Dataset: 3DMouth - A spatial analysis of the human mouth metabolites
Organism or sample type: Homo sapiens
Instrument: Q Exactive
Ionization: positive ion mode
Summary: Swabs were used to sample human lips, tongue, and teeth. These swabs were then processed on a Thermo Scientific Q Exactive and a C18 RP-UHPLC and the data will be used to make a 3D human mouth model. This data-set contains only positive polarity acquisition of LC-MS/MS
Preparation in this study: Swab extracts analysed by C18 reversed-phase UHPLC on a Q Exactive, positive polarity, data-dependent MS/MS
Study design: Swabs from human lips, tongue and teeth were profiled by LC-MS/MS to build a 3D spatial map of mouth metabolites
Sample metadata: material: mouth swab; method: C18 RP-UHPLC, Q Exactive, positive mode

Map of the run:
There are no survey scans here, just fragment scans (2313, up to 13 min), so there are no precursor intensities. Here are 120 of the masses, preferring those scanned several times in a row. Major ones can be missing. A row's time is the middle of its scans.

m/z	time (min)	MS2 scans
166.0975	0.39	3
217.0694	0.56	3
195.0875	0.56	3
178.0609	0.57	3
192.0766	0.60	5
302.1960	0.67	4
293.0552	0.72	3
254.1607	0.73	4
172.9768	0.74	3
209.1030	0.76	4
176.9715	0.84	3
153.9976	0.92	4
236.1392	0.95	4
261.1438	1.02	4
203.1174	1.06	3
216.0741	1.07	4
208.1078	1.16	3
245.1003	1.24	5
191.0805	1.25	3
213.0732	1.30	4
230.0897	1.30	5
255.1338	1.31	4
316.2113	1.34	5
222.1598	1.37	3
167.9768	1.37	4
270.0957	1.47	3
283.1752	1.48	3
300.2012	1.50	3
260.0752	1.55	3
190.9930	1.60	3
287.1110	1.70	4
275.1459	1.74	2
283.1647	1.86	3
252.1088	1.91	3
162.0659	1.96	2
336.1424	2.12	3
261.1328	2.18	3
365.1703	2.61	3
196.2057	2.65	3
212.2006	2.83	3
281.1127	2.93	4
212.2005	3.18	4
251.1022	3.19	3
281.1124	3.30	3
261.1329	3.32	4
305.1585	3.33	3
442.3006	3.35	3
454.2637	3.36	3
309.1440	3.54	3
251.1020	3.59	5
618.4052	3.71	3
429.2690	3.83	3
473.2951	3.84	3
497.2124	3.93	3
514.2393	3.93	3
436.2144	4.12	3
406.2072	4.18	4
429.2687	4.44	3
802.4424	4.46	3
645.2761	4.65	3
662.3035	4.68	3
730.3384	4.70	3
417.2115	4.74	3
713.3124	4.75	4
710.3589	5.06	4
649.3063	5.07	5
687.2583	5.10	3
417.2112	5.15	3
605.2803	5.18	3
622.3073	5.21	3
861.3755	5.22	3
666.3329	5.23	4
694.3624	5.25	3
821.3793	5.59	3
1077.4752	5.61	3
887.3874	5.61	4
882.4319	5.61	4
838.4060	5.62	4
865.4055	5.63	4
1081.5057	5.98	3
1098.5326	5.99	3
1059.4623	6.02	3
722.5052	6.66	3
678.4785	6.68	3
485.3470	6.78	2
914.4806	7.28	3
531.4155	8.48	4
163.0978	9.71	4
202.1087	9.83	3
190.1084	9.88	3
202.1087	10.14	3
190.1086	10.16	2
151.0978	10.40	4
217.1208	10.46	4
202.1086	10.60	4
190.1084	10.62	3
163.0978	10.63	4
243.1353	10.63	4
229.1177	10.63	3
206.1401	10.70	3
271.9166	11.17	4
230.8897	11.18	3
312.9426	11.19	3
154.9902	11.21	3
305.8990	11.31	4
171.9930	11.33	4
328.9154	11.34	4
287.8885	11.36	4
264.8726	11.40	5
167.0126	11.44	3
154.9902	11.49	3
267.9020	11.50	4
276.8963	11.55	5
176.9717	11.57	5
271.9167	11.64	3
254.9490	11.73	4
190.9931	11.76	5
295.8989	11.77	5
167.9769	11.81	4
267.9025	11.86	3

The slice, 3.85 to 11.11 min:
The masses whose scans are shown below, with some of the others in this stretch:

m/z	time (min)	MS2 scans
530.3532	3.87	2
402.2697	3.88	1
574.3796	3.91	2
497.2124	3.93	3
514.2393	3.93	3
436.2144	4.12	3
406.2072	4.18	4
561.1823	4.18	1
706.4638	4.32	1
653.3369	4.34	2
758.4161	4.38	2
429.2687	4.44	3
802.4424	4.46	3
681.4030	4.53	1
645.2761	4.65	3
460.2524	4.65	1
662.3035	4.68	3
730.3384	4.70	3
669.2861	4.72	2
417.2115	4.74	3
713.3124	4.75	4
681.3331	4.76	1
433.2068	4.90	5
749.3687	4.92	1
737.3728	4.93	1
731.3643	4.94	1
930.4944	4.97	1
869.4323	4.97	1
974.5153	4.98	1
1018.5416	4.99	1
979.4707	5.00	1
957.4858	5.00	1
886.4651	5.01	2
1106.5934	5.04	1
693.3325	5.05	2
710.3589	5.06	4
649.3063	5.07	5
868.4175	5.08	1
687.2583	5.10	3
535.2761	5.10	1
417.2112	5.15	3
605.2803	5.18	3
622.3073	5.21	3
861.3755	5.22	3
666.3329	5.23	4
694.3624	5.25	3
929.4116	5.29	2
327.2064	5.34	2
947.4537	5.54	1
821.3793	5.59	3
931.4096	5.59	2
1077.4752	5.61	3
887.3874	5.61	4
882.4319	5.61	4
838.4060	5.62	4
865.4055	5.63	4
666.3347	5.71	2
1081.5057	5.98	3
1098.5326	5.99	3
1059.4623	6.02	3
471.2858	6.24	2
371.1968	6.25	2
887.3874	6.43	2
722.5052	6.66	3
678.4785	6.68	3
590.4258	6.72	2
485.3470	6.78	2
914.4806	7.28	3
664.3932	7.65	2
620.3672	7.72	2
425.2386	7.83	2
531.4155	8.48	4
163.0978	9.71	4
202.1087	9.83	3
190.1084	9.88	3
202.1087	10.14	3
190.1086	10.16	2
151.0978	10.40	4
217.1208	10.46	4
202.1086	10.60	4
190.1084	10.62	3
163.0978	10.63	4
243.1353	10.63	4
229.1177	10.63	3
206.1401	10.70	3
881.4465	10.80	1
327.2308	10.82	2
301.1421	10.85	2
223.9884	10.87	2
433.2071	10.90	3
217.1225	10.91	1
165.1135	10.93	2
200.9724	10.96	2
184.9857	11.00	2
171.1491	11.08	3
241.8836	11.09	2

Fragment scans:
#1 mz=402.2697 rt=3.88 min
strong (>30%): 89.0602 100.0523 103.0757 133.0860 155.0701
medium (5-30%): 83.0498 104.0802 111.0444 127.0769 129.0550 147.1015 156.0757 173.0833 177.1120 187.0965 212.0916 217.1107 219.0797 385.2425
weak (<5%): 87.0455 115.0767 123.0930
Ion formula probably C17H40NO9+.
Chance of each structure for C17H36O9 [M+NH4]+: COCCOCCOCCOCCOCCOCCOCCOCCO 0.47; none of these 0.53
Peaks: 385.2425 C17H37O9+ (loss of NH3); 212.0916 C10H14NO4+; 187.0965 C9H15O4+; 177.1120 C8H17O4+; 147.1015 C7H15O3+; 129.0550 C6H9O3+; 127.0769 C7H11O2+; 115.0767 C6H11O2+; 111.0444 C6H7O2+; 103.0757 C5H11O2+; 89.0602 C4H9O2+; 87.0455 C4H7O2+; 83.0498 C5H7O+

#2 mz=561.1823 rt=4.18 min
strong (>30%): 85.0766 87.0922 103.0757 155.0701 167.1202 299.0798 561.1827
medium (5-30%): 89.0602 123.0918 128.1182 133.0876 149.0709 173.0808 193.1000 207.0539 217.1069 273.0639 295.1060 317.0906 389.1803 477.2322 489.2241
Small ions: 123.0918 C7H11N2+, 89.0602 C4H9O2+, 87.0922 C4H11N2+, 85.0766 C4H9N2+. Often a marker: 89.0602 (polyethylene glycol unit); isomers are possible.

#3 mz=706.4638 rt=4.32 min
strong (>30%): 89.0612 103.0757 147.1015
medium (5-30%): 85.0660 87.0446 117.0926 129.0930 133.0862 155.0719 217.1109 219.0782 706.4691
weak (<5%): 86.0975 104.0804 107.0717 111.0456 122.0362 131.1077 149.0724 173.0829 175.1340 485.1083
Ion formula probably C32H68NO15+. A better scan would help confirm this.
Chance of each structure for C32H64O15 [M+NH4]+: C=CCOCCOCCOCCOCCOCCOCCOCCOCCOCCOCCOCCOCCOCCOCCOC 0.25; none of these 0.75
Peaks: 147.1015 C7H15O3+; 131.1077 C7H15O2+; 107.0717 C4H11O3+; 103.0757 C5H11O2+; 89.0612 C4H9O2+; 87.0446 C4H7O2+; 85.0660 C5H9O+

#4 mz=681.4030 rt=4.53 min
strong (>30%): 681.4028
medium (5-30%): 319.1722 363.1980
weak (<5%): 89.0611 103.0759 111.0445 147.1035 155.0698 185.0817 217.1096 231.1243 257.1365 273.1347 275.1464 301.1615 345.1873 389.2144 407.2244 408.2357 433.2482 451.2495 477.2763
Ion formula probably C31H62NaO14+.
Peaks: 681.4028 C31H62NaO14+ precursor; 451.2495 C19H40NaO10+; 407.2244 C17H36NaO9+; 389.2144 C17H34NaO8+; 275.1464 C11H24NaO6+; 273.1347 C13H21O6+; 257.1365 C11H22NaO5+; 231.1243 C11H19O5+; 185.0817 C9H13O4+; 111.0445 C6H7O2+; 103.0759 C5H11O2+; 89.0611 C4H9O2+

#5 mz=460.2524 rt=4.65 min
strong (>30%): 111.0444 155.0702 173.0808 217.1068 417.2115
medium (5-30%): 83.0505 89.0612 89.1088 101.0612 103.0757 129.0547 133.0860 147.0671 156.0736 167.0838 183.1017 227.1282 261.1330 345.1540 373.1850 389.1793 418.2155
Ion formula probably C22H38NO9+. Another ion of the same compound would help confirm this.
Peaks: 417.2115 C20H33O9+ (loss of C2H5N); 389.1793 C18H29O9+ (loss of C4H9N); 373.1850 C18H29O8+ (loss of C4H9NO); 345.1540 C16H25O8+; 261.1330 C12H21O6+; 227.1282 C12H19O4+; 217.1068 C10H17O5+; 183.1017 C10H15O3+; 173.0808 C8H13O4+; 129.0547 C6H9O3+; 111.0444 C6H7O2+; 103.0757 C5H11O2+; 101.0612 C5H9O2+; 89.0612 C4H9O2+; 83.0505 C5H7O+

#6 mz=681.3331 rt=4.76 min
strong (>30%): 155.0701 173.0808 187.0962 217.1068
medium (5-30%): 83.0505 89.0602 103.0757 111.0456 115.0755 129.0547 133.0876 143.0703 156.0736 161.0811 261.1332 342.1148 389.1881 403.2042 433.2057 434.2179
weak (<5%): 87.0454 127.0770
C31H53O16+; most likely C31H52O16 as [M+H]+. No structure assigned.
Peaks: 433.2057 C20H33O10+; 261.1332 C12H21O6+; 217.1068 C10H17O5+; 187.0962 C9H15O4+; 173.0808 C8H13O4+; 161.0811 C7H13O4+; 143.0703 C7H11O3+; 129.0547 C6H9O3+; 115.0755 C6H11O2+; 103.0757 C5H11O2+; 89.0602 C4H9O2+; 87.0454 C4H7O2+; 83.0505 C5H7O+

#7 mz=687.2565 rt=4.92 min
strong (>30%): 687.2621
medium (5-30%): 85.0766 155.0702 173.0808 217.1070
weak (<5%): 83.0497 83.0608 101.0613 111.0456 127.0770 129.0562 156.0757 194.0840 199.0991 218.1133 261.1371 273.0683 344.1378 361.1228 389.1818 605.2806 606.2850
Small ions: 85.0766 C4H9N2+, 83.0608 C4H7N2+.

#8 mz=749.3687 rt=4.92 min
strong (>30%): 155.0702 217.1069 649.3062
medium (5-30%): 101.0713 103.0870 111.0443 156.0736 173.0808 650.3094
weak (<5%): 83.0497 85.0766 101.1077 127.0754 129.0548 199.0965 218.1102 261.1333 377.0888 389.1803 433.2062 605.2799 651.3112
Small ions: 103.0870 C4H11N2O+, 101.0713 C4H9N2O+.

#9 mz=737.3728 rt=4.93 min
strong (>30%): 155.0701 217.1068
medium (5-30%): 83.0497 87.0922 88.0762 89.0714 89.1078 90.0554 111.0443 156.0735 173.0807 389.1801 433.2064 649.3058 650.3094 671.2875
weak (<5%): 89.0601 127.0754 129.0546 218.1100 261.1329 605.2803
Small ions: 90.0554 C3H8NO2+, 89.1078 C4H13N2+, 89.0714 C3H9N2O+, 88.0762 C4H10NO+, 87.0922 C4H11N2+.

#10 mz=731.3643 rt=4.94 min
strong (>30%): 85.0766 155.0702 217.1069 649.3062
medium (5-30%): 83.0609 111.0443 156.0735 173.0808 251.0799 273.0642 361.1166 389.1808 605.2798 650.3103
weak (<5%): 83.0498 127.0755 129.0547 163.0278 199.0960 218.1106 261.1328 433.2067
Small ions: 85.0766 C4H9N2+, 83.0609 C4H7N2+.

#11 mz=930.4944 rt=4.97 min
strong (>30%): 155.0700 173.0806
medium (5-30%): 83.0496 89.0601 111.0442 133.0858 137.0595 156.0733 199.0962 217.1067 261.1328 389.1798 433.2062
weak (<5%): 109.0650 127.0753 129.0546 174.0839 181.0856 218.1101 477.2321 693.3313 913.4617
Ion formula probably C42H76NO21+.
Peaks: 433.2062 C20H33O10+; 389.1798 C18H29O9+; 261.1328 C12H21O6+; 217.1067 C10H17O5+; 199.0962 C10H15O4+; 173.0806 C8H13O4+; 137.0595 C8H9O2+; 129.0546 C6H9O3+; 111.0442 C6H7O2+; 89.0601 C4H9O2+; 83.0496 C5H7O+

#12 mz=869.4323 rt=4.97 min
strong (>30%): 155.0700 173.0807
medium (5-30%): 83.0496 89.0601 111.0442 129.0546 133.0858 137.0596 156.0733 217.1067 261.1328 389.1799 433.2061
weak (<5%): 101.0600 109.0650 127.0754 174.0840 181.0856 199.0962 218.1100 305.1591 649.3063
Ion formula probably C40H69O20+. Another ion of the same compound would help confirm this.
Peaks: 433.2061 C20H33O10+; 389.1799 C18H29O9+; 261.1328 C12H21O6+; 217.1067 C10H17O5+; 199.0962 C10H15O4+; 173.0807 C8H13O4+; 137.0596 C8H9O2+; 129.0546 C6H9O3+; 127.0754 C7H11O2+; 111.0442 C6H7O2+; 89.0601 C4H9O2+; 83.0496 C5H7O+

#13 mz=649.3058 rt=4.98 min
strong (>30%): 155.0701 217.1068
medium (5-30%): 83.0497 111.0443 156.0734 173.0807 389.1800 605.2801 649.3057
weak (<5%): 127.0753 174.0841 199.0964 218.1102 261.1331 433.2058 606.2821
Ion formula probably C30H49O15+.
Chance of each structure for C30H48O15 [M+H]+: O=C1CCCCC(=O)OCCOCCOC(=O)CCCCC(=O)OCCOCCOC(=O)CCCCC(=O)OCCOCCO1 (in silico) 0.22; none of these 0.78
Peaks: 649.3057 C30H49O15+ precursor; 605.2801 C28H45O14+ (loss of C2H4O); 389.1800 C18H29O9+; 217.1068 C10H17O5+; 173.0807 C8H13O4+; 111.0443 C6H7O2+; 83.0497 C5H7O+

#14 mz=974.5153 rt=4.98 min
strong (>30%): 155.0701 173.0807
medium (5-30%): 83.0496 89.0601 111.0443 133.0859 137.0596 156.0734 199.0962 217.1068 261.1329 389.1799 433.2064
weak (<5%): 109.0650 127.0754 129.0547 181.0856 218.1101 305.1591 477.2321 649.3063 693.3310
Ion formula probably C44H80NO22+.
Peaks: 433.2064 C20H33O10+; 389.1799 C18H29O9+; 261.1329 C12H21O6+; 217.1068 C10H17O5+; 199.0962 C10H15O4+; 181.0856 C10H13O3+; 173.0807 C8H13O4+; 137.0596 C8H9O2+; 129.0547 C6H9O3+; 127.0754 C7H11O2+; 111.0443 C6H7O2+; 89.0601 C4H9O2+; 83.0496 C5H7O+

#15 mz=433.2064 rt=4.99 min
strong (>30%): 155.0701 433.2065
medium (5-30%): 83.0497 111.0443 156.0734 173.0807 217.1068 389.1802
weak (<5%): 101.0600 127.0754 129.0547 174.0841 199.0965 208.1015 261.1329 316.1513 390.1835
[M+H]+ of C20H32O10; best candidate, uncertain: 1,4,7,14,17,20-hexaoxacyclohexacosane-8,13,21,26-tetrone, O=C1CCCCC(=O)OCCOCCOC(=O)CCCCC(=O)OCCOCCO1. Likely class: Carboxylic acids and derivatives.
Chance of each structure for C20H32O10 [M+H]+: 1,4,7,14,17,20-hexaoxacyclohexacosane-8,13,21,26-tetrone, O=C1CCCCC(=O)OCCOCCOC(=O)CCCCC(=O)OCCOCCO1 0.67; none of these 0.33
Peaks: 433.2065 C20H33O10+ precursor; 389.1802 C18H29O9+ (loss of C2H4O); 217.1068 C10H17O5+; 173.0807 C8H13O4+; 127.0754 C7H11O2+; 111.0443 C6H7O2+; 83.0497 C5H7O+

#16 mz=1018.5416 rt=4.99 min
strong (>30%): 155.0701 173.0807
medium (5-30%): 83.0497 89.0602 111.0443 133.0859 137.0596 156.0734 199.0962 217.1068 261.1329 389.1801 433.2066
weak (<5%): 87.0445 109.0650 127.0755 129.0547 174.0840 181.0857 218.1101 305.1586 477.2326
Ion formula probably C46H84NO23+.
Peaks: 433.2066 C20H33O10+; 389.1801 C18H29O9+; 261.1329 C12H21O6+; 217.1068 C10H17O5+; 199.0962 C10H15O4+; 181.0857 C10H13O3+; 173.0807 C8H13O4+; 137.0596 C8H9O2+; 129.0547 C6H9O3+; 127.0755 C7H11O2+; 111.0443 C6H7O2+; 89.0602 C4H9O2+; 83.0497 C5H7O+

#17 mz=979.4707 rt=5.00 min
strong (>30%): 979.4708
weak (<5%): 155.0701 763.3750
Ion formula probably C44H76NaO22+. Another ion of the same compound would help confirm this.

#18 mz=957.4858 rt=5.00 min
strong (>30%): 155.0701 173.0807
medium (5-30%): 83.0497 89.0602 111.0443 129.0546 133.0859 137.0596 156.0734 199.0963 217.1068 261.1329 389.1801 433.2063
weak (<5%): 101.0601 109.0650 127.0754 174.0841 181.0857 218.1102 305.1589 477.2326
Ion formula probably C44H77O22+. Another ion of the same compound would help confirm this.
Peaks: 433.2063 C20H33O10+; 389.1801 C18H29O9+; 261.1329 C12H21O6+; 217.1068 C10H17O5+; 199.0963 C10H15O4+; 173.0807 C8H13O4+; 137.0596 C8H9O2+; 129.0546 C6H9O3+; 127.0754 C7H11O2+; 111.0443 C6H7O2+; 89.0602 C4H9O2+; 83.0497 C5H7O+

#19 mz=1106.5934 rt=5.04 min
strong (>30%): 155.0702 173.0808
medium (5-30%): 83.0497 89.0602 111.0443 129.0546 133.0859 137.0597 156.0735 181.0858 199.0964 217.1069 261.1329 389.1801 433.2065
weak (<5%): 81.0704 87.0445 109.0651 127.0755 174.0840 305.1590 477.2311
C50H92NO25+; most likely C50H88O25 as [M+NH4]+. No structure assigned.
Peaks: 433.2065 C20H33O10+; 389.1801 C18H29O9+; 261.1329 C12H21O6+; 217.1069 C10H17O5+; 199.0964 C10H15O4+; 181.0858 C10H13O3+; 173.0808 C8H13O4+; 137.0597 C8H9O2+; 129.0546 C6H9O3+; 127.0755 C7H11O2+; 111.0443 C6H7O2+; 109.0651 C7H9O+; 89.0602 C4H9O2+; 83.0497 C5H7O+

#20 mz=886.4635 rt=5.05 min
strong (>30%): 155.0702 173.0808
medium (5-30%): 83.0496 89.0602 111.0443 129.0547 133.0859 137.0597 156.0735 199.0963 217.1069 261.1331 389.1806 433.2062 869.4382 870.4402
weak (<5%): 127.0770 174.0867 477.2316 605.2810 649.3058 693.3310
Ion formula probably C40H72NO20+.
Peaks: 870.4402 C39H68NO20+ (loss of CH4); 869.4382 C40H69O20+ (loss of NH3); 693.3310 C32H53O16+; 649.3058 C30H49O15+; 433.2062 C20H33O10+; 389.1806 C18H29O9+; 261.1331 C12H21O6+; 217.1069 C10H17O5+; 199.0963 C10H15O4+; 173.0808 C8H13O4+; 137.0597 C8H9O2+; 129.0547 C6H9O3+; 111.0443 C6H7O2+; 89.0602 C4H9O2+; 83.0496 C5H7O+

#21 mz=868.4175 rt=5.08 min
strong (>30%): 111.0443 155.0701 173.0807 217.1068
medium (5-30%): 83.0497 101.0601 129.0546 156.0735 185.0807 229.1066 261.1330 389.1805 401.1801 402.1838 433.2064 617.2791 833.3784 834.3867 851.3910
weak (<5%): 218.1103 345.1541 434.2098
Ion formula probably C39H66NO20+.
Peaks: 851.3910 C39H63O20+ (loss of NH3); 833.3784 C39H61O19+ (loss of H2O + NH3); 617.2791 C29H45O14+; 433.2064 C20H33O10+; 401.1801 C19H29O9+; 389.1805 C18H29O9+; 345.1541 C16H25O8+; 261.1330 C12H21O6+; 229.1066 C11H17O5+; 217.1068 C10H17O5+; 185.0807 C9H13O4+; 173.0807 C8H13O4+; 129.0546 C6H9O3+; 111.0443 C6H7O2+; 101.0601 C5H9O2+; 83.0497 C5H7O+

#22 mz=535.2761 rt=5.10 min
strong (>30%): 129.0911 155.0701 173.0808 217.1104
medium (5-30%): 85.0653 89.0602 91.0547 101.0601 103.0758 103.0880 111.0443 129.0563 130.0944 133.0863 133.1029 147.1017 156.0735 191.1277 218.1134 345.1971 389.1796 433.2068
Small ions: 103.0880 C4H11N2O+, 91.0547 C7H7+, 89.0602 C4H9O2+. Often a marker: 91.0547 (benzyl or tropylium); isomers are possible.

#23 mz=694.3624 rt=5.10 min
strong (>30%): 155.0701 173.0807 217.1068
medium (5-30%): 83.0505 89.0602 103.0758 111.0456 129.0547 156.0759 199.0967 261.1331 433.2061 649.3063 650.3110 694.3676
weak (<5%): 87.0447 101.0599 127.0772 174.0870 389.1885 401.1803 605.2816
Precursor loses C2H7N to 649.3063. Small ions: 111.0456 C6H7O2+, 89.0602 C4H9O2+, 83.0505 C5H7O+.

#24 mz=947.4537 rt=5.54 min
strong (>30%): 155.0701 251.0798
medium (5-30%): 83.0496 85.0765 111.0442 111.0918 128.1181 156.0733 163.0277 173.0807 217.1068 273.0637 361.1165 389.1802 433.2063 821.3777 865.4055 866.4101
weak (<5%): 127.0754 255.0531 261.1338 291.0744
Small ions: 111.0918 C6H11N2+, 85.0765 C4H9N2+.

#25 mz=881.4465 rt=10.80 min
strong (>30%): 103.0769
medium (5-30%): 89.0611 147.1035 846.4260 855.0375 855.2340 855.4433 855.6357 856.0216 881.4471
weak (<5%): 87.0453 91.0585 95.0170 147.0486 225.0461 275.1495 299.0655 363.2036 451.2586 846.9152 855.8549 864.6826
Small ions: 103.0769 C5H11O2+, 89.0611 C4H9O2+.

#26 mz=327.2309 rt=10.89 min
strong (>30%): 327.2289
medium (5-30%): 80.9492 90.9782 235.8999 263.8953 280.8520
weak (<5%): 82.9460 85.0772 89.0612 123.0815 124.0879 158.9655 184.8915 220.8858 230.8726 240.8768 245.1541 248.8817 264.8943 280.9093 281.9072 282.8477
Ion formula probably C20H32NaO2+.

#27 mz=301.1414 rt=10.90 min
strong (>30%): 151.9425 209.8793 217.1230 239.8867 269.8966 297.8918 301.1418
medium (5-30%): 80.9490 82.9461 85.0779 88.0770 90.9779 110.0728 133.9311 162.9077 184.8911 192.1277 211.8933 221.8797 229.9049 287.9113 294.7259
Small ions: 88.0770 C4H10NO+.

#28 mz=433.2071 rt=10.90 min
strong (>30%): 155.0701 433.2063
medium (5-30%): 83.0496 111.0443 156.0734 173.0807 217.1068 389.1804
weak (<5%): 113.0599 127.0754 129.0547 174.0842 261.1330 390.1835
[M+H]+ of C20H32O10; best candidate, uncertain: 1,4,7,14,17,20-hexaoxacyclohexacosane-8,13,21,26-tetrone, O=C1CCCCC(=O)OCCOCCOC(=O)CCCCC(=O)OCCOCCO1.
Chance of each structure for C20H32O10 [M+H]+: 1,4,7,14,17,20-hexaoxacyclohexacosane-8,13,21,26-tetrone, O=C1CCCCC(=O)OCCOCCOC(=O)CCCCC(=O)OCCOCCO1 0.67; none of these 0.33
Peaks: 433.2063 C20H33O10+ precursor; 389.1804 C18H29O9+ (loss of C2H4O); 217.1068 C10H17O5+; 173.0807 C8H13O4+; 129.0547 C6H9O3+; 127.0754 C7H11O2+; 111.0443 C6H7O2+; 83.0496 C5H7O+

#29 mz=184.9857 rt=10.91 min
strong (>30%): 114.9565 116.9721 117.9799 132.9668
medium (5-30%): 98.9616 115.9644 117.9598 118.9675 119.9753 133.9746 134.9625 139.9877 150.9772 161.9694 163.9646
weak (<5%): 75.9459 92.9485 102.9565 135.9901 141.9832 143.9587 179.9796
Reads as inorganic or metal-containing ion.

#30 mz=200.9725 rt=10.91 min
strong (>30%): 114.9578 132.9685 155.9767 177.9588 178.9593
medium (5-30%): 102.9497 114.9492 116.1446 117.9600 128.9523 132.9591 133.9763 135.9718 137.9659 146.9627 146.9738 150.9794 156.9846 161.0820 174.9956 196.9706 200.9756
Reads as inorganic or metal-containing ion.

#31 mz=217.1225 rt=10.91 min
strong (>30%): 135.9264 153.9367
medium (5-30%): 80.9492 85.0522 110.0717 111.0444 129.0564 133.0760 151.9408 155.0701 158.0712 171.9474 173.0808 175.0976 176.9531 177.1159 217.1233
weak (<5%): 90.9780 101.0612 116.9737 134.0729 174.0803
Ion formula probably C14H17O2+. The call may need more than this one scan. Much of the strong signal is not assigned to this ion.

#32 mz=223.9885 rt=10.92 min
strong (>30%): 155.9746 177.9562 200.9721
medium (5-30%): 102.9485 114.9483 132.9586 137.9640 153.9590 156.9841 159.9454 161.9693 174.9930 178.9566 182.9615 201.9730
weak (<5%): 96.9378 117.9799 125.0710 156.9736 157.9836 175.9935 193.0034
Reads as inorganic or metal-containing ion.

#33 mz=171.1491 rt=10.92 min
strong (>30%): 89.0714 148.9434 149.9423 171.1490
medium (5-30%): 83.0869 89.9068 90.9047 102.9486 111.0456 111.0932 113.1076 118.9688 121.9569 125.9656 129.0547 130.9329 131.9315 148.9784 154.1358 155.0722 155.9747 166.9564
C9H19N2O+; most likely C9H18N2O as [M+H]+. No structure assigned.

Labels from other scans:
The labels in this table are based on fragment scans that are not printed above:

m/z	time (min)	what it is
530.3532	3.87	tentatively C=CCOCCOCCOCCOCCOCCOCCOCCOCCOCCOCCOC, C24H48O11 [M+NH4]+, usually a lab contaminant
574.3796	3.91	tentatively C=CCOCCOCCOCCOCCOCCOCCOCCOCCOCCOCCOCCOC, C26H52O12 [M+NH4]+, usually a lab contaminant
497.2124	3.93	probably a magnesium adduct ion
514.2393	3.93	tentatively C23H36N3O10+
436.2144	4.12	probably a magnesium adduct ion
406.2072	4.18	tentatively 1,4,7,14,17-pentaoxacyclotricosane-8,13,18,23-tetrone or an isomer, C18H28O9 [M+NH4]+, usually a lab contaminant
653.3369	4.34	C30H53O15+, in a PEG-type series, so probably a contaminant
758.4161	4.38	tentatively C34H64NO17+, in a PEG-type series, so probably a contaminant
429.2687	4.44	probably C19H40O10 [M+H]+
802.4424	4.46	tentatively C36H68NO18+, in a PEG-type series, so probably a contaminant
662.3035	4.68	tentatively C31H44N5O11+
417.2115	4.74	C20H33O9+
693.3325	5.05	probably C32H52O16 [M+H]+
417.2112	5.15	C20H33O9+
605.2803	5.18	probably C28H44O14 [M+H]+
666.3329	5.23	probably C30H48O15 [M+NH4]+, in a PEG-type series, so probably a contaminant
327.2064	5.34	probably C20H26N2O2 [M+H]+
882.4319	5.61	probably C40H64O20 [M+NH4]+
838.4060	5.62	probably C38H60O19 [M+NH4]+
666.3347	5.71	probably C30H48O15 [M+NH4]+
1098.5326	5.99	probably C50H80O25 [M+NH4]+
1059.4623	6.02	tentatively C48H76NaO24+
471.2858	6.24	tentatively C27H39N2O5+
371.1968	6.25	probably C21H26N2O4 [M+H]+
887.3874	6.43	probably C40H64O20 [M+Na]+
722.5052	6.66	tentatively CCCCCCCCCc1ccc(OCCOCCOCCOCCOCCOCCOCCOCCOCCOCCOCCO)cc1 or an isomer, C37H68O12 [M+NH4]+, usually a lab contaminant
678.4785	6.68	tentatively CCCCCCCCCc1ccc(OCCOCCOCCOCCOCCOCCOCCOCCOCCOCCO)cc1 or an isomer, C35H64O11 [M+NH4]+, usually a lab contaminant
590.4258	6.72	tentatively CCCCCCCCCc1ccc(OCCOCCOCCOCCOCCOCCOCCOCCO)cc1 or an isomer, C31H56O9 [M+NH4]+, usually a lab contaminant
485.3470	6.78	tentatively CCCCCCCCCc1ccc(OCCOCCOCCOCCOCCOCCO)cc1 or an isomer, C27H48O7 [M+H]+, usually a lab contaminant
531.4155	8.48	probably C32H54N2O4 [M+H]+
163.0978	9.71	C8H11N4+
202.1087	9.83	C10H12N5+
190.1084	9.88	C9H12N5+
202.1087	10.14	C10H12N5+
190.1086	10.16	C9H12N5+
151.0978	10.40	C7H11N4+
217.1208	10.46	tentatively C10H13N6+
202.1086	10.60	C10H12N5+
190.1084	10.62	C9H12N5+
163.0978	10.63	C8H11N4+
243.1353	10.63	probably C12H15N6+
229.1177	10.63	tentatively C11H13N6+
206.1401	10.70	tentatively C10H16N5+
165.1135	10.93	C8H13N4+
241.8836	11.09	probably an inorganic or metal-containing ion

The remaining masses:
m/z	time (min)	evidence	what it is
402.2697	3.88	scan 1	tentatively C17H40NO9+
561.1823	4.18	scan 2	not assigned
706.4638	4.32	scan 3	tentatively C32H68NO15+, in a PEG-type series, so probably a contaminant
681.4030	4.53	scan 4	tentatively C31H62NaO14+
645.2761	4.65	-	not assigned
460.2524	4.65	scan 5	tentatively C22H38NO9+
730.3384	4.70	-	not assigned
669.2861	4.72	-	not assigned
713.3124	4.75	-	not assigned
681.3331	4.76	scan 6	probably C31H52O16 [M+H]+
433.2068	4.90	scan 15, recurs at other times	tentatively 1,4,7,14,17,20-hexaoxacyclohexacosane-8,13,21,26-tetrone, C20H32O10 [M+H]+, usually a lab contaminant (perhaps background, or a peak's tail)
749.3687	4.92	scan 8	not assigned
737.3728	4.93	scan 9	not assigned
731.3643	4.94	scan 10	not assigned
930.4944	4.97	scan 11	tentatively C42H76NO21+, in a PEG-type series, so probably a contaminant
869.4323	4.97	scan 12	tentatively C40H69O20+, in a PEG-type series, so probably a contaminant
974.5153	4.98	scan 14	tentatively C44H80NO22+, in a PEG-type series, so probably a contaminant
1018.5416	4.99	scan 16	tentatively C46H84NO23+, in a PEG-type series, so probably a contaminant
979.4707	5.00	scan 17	tentatively C44H76NaO22+
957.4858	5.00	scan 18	tentatively C44H77O22+, in a PEG-type series, so probably a contaminant
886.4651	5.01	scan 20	tentatively C40H72NO20+, in a PEG-type series, so probably a contaminant
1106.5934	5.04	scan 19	probably C50H88O25 [M+NH4]+, in a PEG-type series, so probably a contaminant
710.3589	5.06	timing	probably [M+NH4]+ of the molecule that gives 693.3325 (C32H52O16)
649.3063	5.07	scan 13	tentatively C30H49O15+
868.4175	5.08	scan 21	tentatively C39H66NO20+
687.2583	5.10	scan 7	not assigned
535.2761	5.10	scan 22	not assigned
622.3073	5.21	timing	probably [M+NH4]+ of the molecule that gives 605.2803 (C28H44O14)
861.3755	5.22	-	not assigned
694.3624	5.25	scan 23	not assigned
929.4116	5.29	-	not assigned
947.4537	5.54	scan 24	not assigned
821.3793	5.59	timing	probably [M+H]+ of the molecule that gives 838.4060 (C38H60O19)
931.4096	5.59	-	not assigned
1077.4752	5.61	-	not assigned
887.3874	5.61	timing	probably [M+Na]+ of the molecule that gives 882.4319 (C40H64O20)
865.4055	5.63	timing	probably [M+H]+ of the molecule that gives 882.4319 (C40H64O20)
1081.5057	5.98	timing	probably [M+H]+ of the molecule that gives 1098.5326 (C50H80O25)
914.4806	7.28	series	probably an ethoxylated polymer, in a series with steps of C2H4O
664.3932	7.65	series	probably an ethoxylated polymer, in a series with steps of C2H4O
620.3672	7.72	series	probably an ethoxylated polymer, in a series with steps of C2H4O
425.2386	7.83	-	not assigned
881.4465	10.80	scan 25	not assigned
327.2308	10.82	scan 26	tentatively C20H32NaO2+
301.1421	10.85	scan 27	not assigned
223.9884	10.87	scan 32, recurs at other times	probably an inorganic or metal-containing ion (perhaps background, or a peak's tail)
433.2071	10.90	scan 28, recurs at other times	tentatively 1,4,7,14,17,20-hexaoxacyclohexacosane-8,13,21,26-tetrone, C20H32O10 [M+H]+, usually a lab contaminant (perhaps background, or a peak's tail)
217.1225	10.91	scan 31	tentatively C14H17O2+ (the spectrum may be mixed)
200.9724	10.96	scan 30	probably an inorganic or metal-containing ion
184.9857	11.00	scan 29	probably an inorganic or metal-containing ion
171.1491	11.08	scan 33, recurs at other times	probably C9H18N2O [M+H]+ (perhaps background, or a peak's tail)

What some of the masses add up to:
- At 5.05 min, 2 masses probably come from one molecule, C32H52O16: 693.3325 [M+H]+ and 710.3589 [M+NH4]+.
- At 5.18 min, 2 masses probably come from one molecule, C28H44O14: 605.2803 [M+H]+ and 622.3073 [M+NH4]+.
- At 5.61 min, 3 masses probably come from one molecule, C40H64O20: 882.4319 [M+NH4]+, 865.4055 [M+H]+ and 887.3874 [M+Na]+.
- At 5.62 min, 2 masses probably come from one molecule, C38H60O19: 838.4060 [M+NH4]+ and 821.3793 [M+H]+.
- At 5.99 min, 2 masses probably come from one molecule, C50H80O25: 1098.5326 [M+NH4]+ and 1081.5057 [M+H]+.